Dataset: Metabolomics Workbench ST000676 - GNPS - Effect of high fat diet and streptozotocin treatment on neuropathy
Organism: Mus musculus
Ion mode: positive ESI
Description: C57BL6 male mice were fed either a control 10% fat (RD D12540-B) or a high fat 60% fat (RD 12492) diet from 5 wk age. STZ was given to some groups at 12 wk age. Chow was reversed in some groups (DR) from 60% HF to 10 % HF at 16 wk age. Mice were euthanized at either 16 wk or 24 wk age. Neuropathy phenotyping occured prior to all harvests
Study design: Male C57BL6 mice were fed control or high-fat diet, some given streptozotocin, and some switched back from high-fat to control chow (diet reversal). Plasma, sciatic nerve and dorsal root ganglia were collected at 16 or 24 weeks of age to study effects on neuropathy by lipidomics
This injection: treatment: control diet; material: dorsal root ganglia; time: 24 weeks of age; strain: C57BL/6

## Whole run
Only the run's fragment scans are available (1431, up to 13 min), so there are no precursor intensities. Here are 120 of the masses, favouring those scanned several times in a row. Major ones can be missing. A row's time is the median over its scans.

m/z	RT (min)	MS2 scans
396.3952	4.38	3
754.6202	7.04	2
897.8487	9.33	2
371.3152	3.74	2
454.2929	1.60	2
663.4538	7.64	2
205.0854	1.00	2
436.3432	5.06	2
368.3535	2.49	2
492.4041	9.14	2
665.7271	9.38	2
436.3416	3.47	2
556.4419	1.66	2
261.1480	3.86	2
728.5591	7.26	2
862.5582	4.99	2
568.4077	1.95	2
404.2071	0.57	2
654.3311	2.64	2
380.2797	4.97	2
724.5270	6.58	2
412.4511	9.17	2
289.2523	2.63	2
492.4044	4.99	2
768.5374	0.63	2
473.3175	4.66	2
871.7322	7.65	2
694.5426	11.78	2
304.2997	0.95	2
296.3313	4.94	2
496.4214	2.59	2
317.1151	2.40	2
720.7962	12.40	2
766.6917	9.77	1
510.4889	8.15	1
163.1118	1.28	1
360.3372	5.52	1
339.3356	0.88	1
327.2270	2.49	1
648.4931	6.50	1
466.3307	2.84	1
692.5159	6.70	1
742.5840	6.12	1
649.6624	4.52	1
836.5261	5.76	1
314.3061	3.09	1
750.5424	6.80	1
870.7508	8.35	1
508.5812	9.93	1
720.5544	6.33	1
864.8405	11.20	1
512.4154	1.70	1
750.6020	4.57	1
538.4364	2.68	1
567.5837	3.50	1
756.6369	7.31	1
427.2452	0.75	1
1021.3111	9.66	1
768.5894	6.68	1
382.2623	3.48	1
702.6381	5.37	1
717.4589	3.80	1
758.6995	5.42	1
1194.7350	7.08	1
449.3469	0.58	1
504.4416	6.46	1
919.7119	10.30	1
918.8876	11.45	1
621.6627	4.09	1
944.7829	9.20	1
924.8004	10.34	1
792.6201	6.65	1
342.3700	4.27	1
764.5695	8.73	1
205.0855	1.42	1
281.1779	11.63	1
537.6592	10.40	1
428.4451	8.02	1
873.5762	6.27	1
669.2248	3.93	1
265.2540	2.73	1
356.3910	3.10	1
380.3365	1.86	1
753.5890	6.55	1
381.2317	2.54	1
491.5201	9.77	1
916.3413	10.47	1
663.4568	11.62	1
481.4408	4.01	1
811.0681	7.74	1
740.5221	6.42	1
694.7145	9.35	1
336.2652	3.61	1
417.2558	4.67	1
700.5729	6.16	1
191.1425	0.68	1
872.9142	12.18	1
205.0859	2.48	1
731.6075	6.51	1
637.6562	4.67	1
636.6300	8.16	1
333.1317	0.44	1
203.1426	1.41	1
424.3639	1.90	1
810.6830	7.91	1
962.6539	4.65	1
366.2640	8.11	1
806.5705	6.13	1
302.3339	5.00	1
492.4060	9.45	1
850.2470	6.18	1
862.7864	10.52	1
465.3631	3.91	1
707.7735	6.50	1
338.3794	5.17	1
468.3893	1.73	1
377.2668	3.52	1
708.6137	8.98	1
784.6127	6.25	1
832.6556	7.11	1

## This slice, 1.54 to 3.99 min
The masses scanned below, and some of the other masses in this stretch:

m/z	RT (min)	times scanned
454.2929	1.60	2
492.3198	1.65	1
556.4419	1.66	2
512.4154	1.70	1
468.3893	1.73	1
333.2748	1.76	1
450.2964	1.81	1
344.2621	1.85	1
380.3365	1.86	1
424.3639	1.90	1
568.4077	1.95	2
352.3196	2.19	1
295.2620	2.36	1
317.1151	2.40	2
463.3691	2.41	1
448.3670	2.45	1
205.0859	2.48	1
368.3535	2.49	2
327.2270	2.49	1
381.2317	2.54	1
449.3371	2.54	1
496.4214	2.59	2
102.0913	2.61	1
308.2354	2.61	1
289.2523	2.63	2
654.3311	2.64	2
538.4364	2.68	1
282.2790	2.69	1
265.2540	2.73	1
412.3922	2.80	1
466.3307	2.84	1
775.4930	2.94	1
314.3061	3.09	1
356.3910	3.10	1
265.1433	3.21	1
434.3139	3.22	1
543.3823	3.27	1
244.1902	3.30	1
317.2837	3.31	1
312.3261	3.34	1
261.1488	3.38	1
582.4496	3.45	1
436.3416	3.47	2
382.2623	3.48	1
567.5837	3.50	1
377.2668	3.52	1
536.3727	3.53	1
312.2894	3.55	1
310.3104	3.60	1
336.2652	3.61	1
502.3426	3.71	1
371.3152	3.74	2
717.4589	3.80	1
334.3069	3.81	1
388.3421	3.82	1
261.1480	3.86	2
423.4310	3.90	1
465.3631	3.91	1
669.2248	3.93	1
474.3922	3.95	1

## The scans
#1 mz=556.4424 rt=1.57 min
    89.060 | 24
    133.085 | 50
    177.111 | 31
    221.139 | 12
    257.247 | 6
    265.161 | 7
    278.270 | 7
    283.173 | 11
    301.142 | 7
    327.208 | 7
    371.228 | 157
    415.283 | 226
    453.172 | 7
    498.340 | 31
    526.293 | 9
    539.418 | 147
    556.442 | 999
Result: Ion formula C28H62NO9+; adduct and structure open. Confidence 1.00. Class: Organooxygen compounds.
Peaks:
556.442 C28H62NO9+ (precursor)
539.418 C28H59O9+
371.228 C16H35O9+
283.173 C12H27O7+
221.139 C10H21O5+
133.085 C6H13O3+
89.060 C4H9O2+

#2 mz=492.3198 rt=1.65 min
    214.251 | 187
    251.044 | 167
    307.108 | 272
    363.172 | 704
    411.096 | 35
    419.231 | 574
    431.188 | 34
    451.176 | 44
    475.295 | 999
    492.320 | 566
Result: Neutral losses: NH3 to 475.295. Candidate ion formulas, none certain: C30H42N3O3+ 0.31.

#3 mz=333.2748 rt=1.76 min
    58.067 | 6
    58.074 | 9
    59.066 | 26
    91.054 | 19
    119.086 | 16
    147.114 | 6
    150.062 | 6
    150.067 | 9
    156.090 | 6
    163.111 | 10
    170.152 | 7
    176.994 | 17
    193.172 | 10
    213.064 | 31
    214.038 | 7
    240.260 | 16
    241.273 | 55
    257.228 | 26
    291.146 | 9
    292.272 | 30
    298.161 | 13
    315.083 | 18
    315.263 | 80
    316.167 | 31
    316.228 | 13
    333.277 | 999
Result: Tentative composition C20H38NaO2+. Another ion of the same compound would help confirm this.

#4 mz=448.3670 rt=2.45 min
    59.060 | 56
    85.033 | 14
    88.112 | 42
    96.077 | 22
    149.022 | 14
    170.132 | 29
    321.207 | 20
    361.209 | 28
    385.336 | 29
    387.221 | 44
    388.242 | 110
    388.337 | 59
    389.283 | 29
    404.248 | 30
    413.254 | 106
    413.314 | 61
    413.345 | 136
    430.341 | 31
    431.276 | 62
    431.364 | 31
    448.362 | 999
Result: Low-mass fragments fit 88.112 C5H14N+, 59.060 C2H7N2+.

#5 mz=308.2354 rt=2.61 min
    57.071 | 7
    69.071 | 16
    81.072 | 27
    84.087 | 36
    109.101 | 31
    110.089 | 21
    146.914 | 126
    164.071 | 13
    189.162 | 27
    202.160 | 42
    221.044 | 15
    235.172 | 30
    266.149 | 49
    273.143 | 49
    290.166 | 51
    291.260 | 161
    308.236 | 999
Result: Low-mass fragments fit 109.101 C8H13+, 69.071 C5H9+.

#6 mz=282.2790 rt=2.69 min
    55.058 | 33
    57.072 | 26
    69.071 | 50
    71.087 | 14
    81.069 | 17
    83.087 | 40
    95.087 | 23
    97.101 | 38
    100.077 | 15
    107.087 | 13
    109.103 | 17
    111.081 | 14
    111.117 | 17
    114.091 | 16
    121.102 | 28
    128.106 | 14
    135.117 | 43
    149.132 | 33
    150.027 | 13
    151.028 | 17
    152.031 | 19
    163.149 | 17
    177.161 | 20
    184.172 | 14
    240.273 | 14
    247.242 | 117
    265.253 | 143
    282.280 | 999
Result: Ion formula C18H36NO+; adduct and structure open. Confidence 1.00. Class: Fatty Acyls.
Peaks:
282.280 C18H36NO+ (precursor)
265.253 C18H33O+
247.242 C18H31+
149.132 C11H17+
135.117 C10H15+
128.106 C7H14NO+
121.102 C9H13+
114.091 C6H12NO+
111.117 C8H15+
111.081 C7H11O+
97.101 C7H13+
81.069 C6H9+

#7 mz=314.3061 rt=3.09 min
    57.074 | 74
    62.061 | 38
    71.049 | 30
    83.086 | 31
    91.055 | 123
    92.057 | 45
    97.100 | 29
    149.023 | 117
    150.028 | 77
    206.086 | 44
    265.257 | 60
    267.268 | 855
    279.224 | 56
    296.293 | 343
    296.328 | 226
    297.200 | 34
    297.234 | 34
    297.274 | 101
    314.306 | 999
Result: C19H40NO2+; most likely C19H39NO2 as [M+H]+. No structure assigned. Confidence 0.92.
Peaks:
314.306 C19H40NO2+ (precursor)
296.293 C19H38NO+
267.268 C18H35O+
91.055 C7H7+
62.061 C2H8NO+

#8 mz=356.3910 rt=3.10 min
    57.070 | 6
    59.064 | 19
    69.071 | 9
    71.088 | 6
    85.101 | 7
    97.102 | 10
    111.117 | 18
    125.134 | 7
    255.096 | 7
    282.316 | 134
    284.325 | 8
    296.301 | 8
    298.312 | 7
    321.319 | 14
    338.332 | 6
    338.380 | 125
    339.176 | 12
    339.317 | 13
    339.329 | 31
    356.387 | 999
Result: C23H50NO+; most likely C23H49NO as [M+H]+. No structure assigned. Confidence 0.93.
Peaks:
356.387 C23H50NO+ (precursor)
338.380 C23H48N+
298.312 C19H40NO+
282.316 C19H40N+
111.117 C8H15+
97.102 C7H13+
85.101 C6H13+
69.071 C5H9+
57.070 C4H9+

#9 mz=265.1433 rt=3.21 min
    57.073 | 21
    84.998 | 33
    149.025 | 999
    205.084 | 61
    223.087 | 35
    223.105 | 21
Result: Tentative composition C15H21O4+. This spectrum alone may not be enough to confirm it.

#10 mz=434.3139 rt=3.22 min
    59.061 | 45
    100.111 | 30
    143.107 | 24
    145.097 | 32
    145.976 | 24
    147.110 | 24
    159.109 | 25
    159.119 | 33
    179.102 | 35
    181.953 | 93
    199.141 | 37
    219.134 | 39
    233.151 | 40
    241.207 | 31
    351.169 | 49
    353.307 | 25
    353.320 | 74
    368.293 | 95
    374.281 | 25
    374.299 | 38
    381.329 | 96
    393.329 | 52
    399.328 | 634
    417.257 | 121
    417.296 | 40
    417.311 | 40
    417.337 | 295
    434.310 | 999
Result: Low-mass fragments fit 145.097 C6H13N2O2+, 59.061 C2H7N2+.

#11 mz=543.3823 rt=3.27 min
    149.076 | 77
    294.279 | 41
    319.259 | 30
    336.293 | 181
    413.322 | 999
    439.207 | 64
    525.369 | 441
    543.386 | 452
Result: C29H55N2O5S+; most likely C29H54N2O5S as [M+H]+. No structure assigned. Confidence 0.95.
Structure candidates for C29H54N2O5S [M+H]+, most likely first:
CCCCCCCCC=CCCCCCCCC(=O)SCCNC(=O)CCNC(=O)C(O)C(C)(C)CO (in silico): 0.17
something else: 0.83
Peaks:
543.386 C29H55N2O5S+ (precursor)
525.369 C29H53N2O4S+
294.279 C19H36NO+

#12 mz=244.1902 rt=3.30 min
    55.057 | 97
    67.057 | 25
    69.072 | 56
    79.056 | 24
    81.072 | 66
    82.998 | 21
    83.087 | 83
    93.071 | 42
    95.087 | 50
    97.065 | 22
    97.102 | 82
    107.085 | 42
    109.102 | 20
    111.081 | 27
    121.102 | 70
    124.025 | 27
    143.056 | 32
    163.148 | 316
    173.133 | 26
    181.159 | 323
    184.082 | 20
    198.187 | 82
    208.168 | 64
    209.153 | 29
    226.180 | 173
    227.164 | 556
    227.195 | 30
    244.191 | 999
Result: Ion formula C13H26NO3+; adduct and structure open. Confidence 1.00.
Peaks:
244.191 C13H26NO3+ (precursor)
227.164 C13H23O3+
226.180 C13H24NO2+
209.153 C13H21O2+
181.159 C12H21O+
173.133 C13H17+
163.148 C12H19+
121.102 C9H13+
111.081 C7H11O+
107.085 C8H11+
97.102 C7H13+
97.065 C6H9O+
93.071 C7H9+
83.087 C6H11+

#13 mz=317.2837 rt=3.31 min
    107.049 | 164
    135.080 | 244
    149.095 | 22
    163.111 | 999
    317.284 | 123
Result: Tentative composition C22H37O+. Confidence 0.75.
Peaks:
317.284 C22H37O+ (precursor)
163.111 C11H15O+
135.080 C9H11O+
107.049 C7H7O+

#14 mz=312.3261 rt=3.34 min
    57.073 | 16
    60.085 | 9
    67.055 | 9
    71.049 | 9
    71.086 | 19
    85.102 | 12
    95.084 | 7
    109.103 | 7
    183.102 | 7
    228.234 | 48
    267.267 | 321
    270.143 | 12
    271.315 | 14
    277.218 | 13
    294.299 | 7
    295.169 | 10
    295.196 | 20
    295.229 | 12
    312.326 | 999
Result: C20H42NO+; most likely C20H41NO as [M+H]+. No structure assigned. Confidence 0.95.
Peaks:
312.326 C20H42NO+ (precursor)
267.267 C18H35O+
228.234 C14H30NO+
71.086 C5H11+

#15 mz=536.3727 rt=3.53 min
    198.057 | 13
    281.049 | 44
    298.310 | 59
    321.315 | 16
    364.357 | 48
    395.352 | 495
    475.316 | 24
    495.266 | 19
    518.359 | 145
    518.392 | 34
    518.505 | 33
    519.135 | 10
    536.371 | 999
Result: lysophosphatidylethanolamine; LPE 22:1; C27H54NO7P; [M+H]+.
Peaks:
536.371 C27H55NO7P+ (precursor)
518.359 C27H53NO6P+
475.316 C25H48O6P+
395.352 C25H47O3+
364.357 C24H46NO+
298.310 C19H40NO+

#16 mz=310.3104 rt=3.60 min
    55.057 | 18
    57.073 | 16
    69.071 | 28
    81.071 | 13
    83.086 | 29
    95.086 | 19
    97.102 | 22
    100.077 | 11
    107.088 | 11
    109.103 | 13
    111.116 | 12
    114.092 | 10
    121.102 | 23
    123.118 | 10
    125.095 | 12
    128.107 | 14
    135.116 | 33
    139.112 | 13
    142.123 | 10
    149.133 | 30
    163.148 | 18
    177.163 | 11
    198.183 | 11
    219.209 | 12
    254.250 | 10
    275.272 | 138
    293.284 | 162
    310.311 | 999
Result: Ion formula C20H40NO+; adduct and structure open. Confidence 0.99.
Peaks:
310.311 C20H40NO+ (precursor)
293.284 C20H37O+
275.272 C20H35+
163.148 C12H19+
149.133 C11H17+
142.123 C8H16NO+
139.112 C9H15O+
135.116 C10H15+
128.107 C7H14NO+
125.095 C8H13O+
123.118 C9H15+
121.102 C9H13+
114.092 C6H12NO+
111.116 C8H15+
97.102 C7H13+
95.086 C7H11+
83.086 C6H11+

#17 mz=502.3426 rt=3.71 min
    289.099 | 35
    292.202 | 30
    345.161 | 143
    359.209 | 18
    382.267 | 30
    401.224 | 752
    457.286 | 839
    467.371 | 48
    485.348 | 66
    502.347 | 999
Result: Neutral losses: C2H7N to 457.286. Candidate ion formulas, none certain: C32H44N3O2+ 0.23.

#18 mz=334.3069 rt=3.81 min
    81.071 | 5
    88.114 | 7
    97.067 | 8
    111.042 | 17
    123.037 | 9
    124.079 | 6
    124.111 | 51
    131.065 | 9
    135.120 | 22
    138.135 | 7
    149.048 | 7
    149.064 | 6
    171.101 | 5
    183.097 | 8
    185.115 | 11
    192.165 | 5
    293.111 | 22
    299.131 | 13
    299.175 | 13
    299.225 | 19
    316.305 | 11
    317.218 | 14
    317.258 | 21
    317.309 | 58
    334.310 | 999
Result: Tentative composition C20H41NNaO+. Another ion of the same compound would help confirm this.

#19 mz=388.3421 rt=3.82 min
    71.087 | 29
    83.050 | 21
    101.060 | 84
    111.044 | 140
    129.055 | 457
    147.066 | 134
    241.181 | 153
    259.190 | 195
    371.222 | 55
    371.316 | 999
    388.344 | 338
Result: Ion formula C22H46NO4+; adduct and structure open. Confidence 1.00. Class: Fatty Acyls.
Peaks:
388.344 C22H46NO4+ (precursor)
371.316 C22H43O4+
259.190 C14H27O4+
129.055 C6H9O3+
111.044 C6H7O2+
101.060 C5H9O2+

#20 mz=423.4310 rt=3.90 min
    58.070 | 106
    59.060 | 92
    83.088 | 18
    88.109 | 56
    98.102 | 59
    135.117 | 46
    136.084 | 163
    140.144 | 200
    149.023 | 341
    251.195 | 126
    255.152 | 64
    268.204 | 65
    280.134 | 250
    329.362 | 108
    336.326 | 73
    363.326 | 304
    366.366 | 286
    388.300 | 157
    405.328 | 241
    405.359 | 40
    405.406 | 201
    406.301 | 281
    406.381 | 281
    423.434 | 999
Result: Low-mass fragments fit 140.144 C9H18N+, 135.117 C10H15+, 59.060 C2H7N2+.

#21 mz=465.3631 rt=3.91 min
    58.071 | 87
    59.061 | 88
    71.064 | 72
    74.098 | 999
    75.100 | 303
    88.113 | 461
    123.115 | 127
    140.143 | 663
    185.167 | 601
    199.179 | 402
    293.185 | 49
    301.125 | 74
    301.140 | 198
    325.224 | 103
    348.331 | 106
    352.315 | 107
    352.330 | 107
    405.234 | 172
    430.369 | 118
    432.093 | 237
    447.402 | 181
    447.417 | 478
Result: Low-mass fragments fit 140.143 C9H18N+, 88.113 C5H14N+, 59.061 C2H7N2+.

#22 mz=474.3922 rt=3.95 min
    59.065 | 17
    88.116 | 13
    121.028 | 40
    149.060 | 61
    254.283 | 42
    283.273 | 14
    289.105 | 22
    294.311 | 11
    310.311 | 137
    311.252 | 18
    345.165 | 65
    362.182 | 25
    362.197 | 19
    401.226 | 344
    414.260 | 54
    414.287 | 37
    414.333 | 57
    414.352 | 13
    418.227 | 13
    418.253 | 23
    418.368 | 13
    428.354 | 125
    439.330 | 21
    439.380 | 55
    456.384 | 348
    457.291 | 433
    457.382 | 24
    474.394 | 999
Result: Tentative composition C28H53NNaO3+. Another ion of the same compound would help confirm this.

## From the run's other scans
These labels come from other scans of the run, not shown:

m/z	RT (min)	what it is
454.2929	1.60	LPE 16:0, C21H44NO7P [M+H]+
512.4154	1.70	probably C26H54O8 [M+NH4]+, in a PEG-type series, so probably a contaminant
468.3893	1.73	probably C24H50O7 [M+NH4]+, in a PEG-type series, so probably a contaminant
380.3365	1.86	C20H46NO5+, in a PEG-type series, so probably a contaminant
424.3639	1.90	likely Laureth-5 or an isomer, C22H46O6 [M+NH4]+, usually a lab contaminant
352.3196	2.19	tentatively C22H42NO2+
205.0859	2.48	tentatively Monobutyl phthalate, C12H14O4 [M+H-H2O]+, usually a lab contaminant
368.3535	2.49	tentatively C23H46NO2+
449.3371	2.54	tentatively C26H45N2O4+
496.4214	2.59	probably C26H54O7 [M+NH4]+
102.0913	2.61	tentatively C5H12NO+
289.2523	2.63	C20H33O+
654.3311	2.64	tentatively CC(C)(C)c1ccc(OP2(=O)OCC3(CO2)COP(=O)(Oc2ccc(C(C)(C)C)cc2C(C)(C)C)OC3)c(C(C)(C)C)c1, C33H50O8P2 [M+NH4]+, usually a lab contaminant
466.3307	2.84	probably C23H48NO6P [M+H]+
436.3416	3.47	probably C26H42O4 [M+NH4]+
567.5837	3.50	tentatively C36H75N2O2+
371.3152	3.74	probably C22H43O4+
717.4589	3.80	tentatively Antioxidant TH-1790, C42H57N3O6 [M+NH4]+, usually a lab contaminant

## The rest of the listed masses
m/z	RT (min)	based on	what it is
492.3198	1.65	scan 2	no label
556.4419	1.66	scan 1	C28H62NO9+, in a PEG-type series, so probably a contaminant
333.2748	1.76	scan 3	tentatively C20H38NaO2+
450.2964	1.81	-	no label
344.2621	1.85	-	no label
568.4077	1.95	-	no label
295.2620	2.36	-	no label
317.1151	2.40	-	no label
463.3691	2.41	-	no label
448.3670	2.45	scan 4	no label
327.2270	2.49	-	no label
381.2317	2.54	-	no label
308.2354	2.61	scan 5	no label
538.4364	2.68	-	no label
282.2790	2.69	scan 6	C18H36NO+
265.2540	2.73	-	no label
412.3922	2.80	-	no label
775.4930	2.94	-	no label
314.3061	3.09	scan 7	probably C19H39NO2 [M+H]+
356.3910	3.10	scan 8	probably C23H49NO [M+H]+
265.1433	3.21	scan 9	tentatively C15H21O4+
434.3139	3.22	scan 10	no label
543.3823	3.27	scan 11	probably C29H54N2O5S [M+H]+
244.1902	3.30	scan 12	C13H26NO3+
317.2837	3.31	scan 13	tentatively C22H37O+
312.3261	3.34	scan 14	probably C20H41NO [M+H]+
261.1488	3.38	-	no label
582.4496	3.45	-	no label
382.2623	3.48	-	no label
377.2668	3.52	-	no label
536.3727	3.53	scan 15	LPE 22:1, C27H54NO7P [M+H]+
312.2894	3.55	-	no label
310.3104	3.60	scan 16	C20H40NO+
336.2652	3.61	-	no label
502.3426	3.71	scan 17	no label
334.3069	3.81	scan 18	tentatively C20H41NNaO+
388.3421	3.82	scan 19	C22H46NO4+
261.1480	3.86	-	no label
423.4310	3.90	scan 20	no label
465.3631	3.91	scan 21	no label
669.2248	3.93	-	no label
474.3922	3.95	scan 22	tentatively C28H53NNaO3+